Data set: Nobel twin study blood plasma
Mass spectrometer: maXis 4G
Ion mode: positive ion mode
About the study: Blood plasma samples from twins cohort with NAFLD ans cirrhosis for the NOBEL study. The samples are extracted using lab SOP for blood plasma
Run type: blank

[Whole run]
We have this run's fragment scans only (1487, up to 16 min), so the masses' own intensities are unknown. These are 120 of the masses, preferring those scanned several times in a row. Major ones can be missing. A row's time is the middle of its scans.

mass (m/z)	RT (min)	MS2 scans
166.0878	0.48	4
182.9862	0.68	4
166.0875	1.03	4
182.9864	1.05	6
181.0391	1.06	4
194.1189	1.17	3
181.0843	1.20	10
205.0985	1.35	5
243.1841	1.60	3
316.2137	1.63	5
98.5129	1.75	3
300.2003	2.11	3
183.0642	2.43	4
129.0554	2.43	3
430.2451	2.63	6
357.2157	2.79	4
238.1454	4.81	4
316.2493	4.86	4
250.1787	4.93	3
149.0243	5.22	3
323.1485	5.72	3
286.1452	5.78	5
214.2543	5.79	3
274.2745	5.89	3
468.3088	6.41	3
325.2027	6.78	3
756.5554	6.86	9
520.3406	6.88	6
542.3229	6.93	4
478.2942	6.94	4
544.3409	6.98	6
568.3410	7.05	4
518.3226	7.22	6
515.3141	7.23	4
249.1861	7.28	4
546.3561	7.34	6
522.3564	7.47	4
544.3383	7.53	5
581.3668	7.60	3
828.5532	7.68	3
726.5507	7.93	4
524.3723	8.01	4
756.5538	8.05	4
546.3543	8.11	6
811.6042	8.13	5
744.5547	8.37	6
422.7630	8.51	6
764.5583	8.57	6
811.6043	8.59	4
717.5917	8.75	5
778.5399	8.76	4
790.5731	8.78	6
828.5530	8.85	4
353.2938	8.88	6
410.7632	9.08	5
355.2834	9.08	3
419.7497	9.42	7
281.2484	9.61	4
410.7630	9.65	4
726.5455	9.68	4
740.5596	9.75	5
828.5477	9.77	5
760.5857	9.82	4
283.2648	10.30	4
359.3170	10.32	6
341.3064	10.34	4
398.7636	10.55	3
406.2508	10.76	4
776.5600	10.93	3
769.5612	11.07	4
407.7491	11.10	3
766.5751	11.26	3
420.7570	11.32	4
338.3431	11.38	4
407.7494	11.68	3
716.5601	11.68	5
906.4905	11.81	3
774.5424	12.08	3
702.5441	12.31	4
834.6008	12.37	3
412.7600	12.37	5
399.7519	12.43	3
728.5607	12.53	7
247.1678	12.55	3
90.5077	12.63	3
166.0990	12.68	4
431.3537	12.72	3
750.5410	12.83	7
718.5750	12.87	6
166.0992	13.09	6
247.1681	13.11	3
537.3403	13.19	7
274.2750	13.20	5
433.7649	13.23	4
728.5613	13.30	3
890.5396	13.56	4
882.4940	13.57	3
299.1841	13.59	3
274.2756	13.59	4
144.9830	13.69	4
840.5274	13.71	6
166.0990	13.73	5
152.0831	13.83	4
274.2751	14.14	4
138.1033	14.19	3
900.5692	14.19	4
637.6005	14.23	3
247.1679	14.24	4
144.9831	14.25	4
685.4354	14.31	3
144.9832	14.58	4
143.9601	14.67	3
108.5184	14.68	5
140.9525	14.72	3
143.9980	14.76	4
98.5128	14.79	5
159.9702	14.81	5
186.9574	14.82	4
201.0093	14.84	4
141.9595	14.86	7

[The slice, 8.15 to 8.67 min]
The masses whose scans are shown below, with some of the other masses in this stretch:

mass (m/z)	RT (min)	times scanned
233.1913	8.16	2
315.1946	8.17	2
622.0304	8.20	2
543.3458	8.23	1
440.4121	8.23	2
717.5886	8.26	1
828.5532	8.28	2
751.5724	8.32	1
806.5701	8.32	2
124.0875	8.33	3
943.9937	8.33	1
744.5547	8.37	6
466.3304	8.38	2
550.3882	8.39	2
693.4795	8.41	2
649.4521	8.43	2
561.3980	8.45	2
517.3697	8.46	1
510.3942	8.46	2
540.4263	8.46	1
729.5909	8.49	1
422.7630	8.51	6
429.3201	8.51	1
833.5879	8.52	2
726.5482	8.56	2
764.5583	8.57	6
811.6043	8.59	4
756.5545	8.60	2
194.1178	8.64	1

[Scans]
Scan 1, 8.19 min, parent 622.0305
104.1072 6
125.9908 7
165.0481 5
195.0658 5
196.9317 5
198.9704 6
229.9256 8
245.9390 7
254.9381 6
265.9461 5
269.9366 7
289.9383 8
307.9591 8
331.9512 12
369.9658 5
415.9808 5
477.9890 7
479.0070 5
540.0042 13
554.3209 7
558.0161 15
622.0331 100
Precursor loses CH2O2 + H2O to 558.0161. Small ions: 104.1072 C5H14NO+. Often a marker: 104.1072 (choline); isomers are possible.

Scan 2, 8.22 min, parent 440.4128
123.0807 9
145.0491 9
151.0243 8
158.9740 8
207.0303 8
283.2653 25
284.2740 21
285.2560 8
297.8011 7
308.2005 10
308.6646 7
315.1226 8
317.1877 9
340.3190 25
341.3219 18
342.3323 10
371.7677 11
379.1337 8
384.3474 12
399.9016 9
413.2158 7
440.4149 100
Small ions: 123.0807 C8H11O+.

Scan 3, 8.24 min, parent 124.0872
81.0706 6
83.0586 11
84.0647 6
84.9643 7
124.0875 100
Tentative composition C6H10N3+.

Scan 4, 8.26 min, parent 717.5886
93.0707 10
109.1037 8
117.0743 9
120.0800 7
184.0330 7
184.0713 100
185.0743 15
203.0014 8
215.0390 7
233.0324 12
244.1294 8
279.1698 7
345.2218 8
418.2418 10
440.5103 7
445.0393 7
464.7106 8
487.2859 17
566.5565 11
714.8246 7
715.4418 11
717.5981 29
Tentative composition C40H82N2O6P+.

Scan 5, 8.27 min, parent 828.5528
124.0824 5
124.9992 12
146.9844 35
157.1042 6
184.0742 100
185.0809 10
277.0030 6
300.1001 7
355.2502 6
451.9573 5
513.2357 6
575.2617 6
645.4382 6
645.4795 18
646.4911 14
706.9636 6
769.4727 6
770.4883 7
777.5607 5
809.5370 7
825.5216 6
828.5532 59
Composition C46H80NNaO8P+; not identified further. Estimated probability 0.98. Class: Glycerophospholipids. This ion alone may not settle the call.
Peak formulas, by exact mass:
  m/z 828.5532 C46H80NNaO8P+ (precursor)
  m/z 646.4911 C37H70NNaO4P+
  m/z 513.2357 C27H39NaO6P+
  m/z 185.0809 C9H13O4+
  m/z 146.9844 C4H4O4P+

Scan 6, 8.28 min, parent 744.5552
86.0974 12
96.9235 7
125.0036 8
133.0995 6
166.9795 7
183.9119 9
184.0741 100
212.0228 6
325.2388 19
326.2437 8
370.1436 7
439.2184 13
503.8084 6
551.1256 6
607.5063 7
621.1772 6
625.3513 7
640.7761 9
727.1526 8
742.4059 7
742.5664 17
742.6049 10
Composition C41H79NO8P+; not identified further. Estimated probability 0.91. Class: Glycerophospholipids.
Peak formulas, by exact mass:
  m/z 607.5063 C34H72O6P+
  m/z 325.2388 C19H33O4+
  m/z 184.0741 C5H15NO4P+

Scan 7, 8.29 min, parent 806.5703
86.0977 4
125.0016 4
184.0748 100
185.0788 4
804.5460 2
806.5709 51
Level 3: PC 38:6 | C46H80NO8P | [M+H]+. Only the total of carbons and double bonds is known.
Peak formulas, by exact mass:
  m/z 806.5709 C46H81NO8P+ (precursor)
  m/z 184.0748 C12H10NO+

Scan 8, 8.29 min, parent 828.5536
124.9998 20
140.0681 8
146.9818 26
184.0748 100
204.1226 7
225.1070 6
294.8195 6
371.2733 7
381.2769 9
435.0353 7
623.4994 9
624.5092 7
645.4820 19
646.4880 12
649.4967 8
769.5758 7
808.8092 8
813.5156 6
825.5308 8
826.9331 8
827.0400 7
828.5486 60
Composition C46H80NNaO8P+; not identified further. This ion alone may not settle the call. Estimated probability 0.97.
Peak formulas, by exact mass:
  m/z 828.5486 C46H80NNaO8P+ (precursor)
  m/z 371.2733 C28H35+
  m/z 204.1226 C9H18NO4+
  m/z 184.0748 C12H10NO+
  m/z 146.9818 C2H5NaO4P+
  m/z 140.0681 C5H11NNaO2+

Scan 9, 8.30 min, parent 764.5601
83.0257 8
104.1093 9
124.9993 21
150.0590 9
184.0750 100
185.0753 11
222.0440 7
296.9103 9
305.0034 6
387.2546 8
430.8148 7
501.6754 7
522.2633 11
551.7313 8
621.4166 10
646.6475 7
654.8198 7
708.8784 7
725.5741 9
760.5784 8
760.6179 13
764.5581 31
Likely the lipid PC O-36:6 (C44H78NO7P, [M+H]+). Estimated probability 0.75.
Peak formulas, by exact mass:
  m/z 764.5581 C44H79NO7P+ (precursor)
  m/z 387.2546 C24H35O4+
  m/z 184.0750 C12H10NO+
  m/z 124.9993 C2H6O4P+

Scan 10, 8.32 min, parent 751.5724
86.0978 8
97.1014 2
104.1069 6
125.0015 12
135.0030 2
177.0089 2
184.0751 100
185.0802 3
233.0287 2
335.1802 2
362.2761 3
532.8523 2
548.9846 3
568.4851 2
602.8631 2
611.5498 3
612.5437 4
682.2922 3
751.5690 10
Composition C41H81N2NaO6P+; not identified further. Estimated probability 0.98. Class: Sphingolipids. This ion alone may not settle the call.
Peak formulas, by exact mass:
  m/z 751.5690 C41H81N2NaO6P+ (precursor)
  m/z 184.0751 C12H10NO+
  m/z 104.1069 C5H14NO+

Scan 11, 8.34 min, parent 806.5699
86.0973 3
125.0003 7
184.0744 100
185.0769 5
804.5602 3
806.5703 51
PC 38:6, C46H80NO8P, [M+H]+; phosphatidylcholine by its class-specific fragments.
Peak formulas, by exact mass:
  m/z 806.5703 C46H81NO8P+ (precursor)
  m/z 125.0003 C2H6O4P+

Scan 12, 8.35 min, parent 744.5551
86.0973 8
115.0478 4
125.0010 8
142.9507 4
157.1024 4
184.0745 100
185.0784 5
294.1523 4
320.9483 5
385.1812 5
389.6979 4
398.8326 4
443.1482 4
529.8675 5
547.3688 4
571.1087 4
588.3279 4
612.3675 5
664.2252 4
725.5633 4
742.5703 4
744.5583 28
Composition C41H79NO8P+; not identified further.

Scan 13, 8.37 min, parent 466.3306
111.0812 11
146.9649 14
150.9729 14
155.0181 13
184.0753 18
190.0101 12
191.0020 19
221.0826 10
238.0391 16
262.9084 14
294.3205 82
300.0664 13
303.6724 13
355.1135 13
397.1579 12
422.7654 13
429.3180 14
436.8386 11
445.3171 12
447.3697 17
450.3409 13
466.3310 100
Composition C23H49NO6P+; not identified further. This scan alone may not settle the call.

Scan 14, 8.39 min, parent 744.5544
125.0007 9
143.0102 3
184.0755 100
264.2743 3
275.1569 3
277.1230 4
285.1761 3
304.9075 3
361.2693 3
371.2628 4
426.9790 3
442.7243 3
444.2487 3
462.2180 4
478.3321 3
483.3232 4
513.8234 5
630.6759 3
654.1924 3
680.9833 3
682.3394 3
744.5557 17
Ion C41H79NO8P+, likely [M+H]+ of C41H78NO8P; structure open. Estimated probability 0.90. Class: Glycerophospholipids.
Peak formulas, by exact mass:
  m/z 744.5557 C41H79NO8P+ (precursor)
  m/z 184.0755 C12H10NO+
  m/z 125.0007 C2H6O4P+

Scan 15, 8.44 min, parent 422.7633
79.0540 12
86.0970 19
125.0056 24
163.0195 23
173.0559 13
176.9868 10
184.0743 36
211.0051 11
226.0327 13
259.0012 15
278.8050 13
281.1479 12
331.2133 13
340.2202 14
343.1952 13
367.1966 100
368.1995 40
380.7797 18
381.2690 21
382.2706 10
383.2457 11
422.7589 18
Small ions: 86.0970 C5H12N+, 79.0540 C6H7+.

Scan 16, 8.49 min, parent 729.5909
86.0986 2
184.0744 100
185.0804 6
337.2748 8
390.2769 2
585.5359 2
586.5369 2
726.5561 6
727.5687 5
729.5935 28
SM 36:2;O2, C41H81N2O6P, [M+H]+; sphingomyelin by its class-specific fragments. Only the total of carbons and double bonds is known.

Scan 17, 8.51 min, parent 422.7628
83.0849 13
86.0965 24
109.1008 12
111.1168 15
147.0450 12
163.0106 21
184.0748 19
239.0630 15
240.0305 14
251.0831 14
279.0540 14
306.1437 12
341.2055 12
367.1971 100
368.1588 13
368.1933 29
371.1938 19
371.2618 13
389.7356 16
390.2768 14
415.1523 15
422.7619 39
Small ions: 111.1168 C8H15+, 109.1008 C8H13+, 86.0965 C5H12N+, 83.0849 C6H11+.

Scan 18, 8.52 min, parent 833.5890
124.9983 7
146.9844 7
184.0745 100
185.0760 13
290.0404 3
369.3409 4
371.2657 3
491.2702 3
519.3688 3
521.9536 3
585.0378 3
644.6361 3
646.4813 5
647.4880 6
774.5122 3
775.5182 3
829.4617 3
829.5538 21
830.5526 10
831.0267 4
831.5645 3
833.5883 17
Composition C48H83NO8P+; not identified further. What was isolated is the M+1 isotope of that ion.

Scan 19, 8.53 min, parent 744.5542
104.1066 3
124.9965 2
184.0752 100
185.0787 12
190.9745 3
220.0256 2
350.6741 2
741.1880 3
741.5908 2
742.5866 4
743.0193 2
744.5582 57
Ion C41H79NO8P+, likely [M+H]+ of C41H78NO8P; structure open. Estimated probability 0.93. Class: Glycerophospholipids. This scan alone may not settle the call.
Peak formulas, by exact mass:
  m/z 744.5582 C41H79NO8P+ (precursor)
  m/z 184.0752 C12H10NO+

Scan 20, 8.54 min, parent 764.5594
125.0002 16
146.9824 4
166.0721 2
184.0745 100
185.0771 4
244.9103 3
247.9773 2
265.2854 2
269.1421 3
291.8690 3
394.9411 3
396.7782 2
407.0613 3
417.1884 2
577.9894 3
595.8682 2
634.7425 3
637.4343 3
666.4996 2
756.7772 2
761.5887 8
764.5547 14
Tentative composition C44H79NO7P+.

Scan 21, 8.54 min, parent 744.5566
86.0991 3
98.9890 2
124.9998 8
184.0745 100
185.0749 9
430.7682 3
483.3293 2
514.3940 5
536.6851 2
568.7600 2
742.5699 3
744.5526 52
Composition C41H79NO8P+; not identified further. This scan alone may not settle the call.

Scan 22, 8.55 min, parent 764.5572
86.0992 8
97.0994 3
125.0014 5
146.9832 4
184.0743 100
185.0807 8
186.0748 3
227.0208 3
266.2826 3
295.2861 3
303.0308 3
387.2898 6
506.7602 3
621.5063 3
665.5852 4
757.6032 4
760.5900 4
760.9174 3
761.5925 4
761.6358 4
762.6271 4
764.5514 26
Likely the lipid PC O-36:6 (C44H78NO7P, [M+H]+). Estimated probability 0.79.
Peak formulas, by exact mass:
  m/z 764.5514 C44H79NO7P+ (precursor)
  m/z 387.2898 C25H39O3+
  m/z 185.0807 C9H13O4+
  m/z 184.0743 C5H15NO4P+
  m/z 146.9832 C4H4O4P+

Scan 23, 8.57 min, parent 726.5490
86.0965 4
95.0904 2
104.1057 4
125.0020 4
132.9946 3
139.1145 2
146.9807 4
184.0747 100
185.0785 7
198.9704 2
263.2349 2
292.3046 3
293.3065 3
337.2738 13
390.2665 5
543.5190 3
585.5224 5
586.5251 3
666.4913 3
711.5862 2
Tentatively the lipid PE O-36:4 (C41H76NO7P, [M+H]+). Estimated probability 0.66.
Peak formulas, by exact mass:
  m/z 585.5224 C39H69O3+
  m/z 337.2738 C21H37O3+
  m/z 184.0747 C12H10NO+
  m/z 86.0965 C5H12N+

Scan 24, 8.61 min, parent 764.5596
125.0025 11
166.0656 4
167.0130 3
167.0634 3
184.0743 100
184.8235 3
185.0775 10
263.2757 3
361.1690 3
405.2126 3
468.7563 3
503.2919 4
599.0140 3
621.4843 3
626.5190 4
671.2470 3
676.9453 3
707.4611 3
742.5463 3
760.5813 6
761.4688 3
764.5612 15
ether phosphatidylcholine; PC O-36:6; C44H78NO7P; [M+H]+. Sum composition; the individual chains are not resolved.
Peak formulas, by exact mass:
  m/z 764.5612 C44H79NO7P+ (precursor)
  m/z 166.0656 C12H8N+

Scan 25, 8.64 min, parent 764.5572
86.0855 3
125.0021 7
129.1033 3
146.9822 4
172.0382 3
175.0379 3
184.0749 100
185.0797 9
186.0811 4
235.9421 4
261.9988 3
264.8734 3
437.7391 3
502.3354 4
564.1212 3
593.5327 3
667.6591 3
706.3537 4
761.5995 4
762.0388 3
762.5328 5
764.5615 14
Ion C44H79NO7P+, likely [M+H]+ of C44H78NO7P; structure open. Estimated probability 0.82. Class: Glycerophospholipids.
Peak formulas, by exact mass:
  m/z 764.5615 C44H79NO7P+ (precursor)
  m/z 184.0749 C12H10NO+

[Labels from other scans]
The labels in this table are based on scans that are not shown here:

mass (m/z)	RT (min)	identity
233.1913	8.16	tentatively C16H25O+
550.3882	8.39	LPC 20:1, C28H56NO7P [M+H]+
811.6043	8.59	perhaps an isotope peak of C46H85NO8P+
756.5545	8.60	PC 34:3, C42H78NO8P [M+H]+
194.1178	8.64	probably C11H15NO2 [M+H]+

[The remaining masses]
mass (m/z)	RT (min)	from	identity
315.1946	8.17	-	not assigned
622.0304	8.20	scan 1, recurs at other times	not assigned (perhaps background, or a peak's tail)
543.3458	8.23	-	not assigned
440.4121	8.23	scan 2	not assigned
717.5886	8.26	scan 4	tentatively C40H82N2O6P+
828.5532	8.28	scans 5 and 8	probably C46H80NNaO8P+
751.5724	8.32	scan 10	probably C41H81N2NaO6P+
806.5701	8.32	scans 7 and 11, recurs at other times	PC 38:6, C46H80NO8P [M+H]+ (perhaps background, or a peak's tail)
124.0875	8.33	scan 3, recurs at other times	tentatively C6H10N3+ (perhaps background, or a peak's tail)
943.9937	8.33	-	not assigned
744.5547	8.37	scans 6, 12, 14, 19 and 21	probably C41H78NO8P [M+H]+
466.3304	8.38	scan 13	probably C23H49NO6P+
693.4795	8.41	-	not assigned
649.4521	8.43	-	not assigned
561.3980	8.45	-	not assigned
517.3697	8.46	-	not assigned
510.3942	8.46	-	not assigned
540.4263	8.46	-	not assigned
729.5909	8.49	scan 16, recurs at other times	SM 36:2;O2, C41H81N2O6P [M+H]+ (perhaps background, or a peak's tail)
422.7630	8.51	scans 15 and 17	not assigned
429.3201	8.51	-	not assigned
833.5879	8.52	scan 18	perhaps an isotope peak of C48H83NO8P+
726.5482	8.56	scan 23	tentatively PE O-36:4, C41H76NO7P [M+H]+
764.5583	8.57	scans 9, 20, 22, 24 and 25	likely PC O-36:6, C44H78NO7P [M+H]+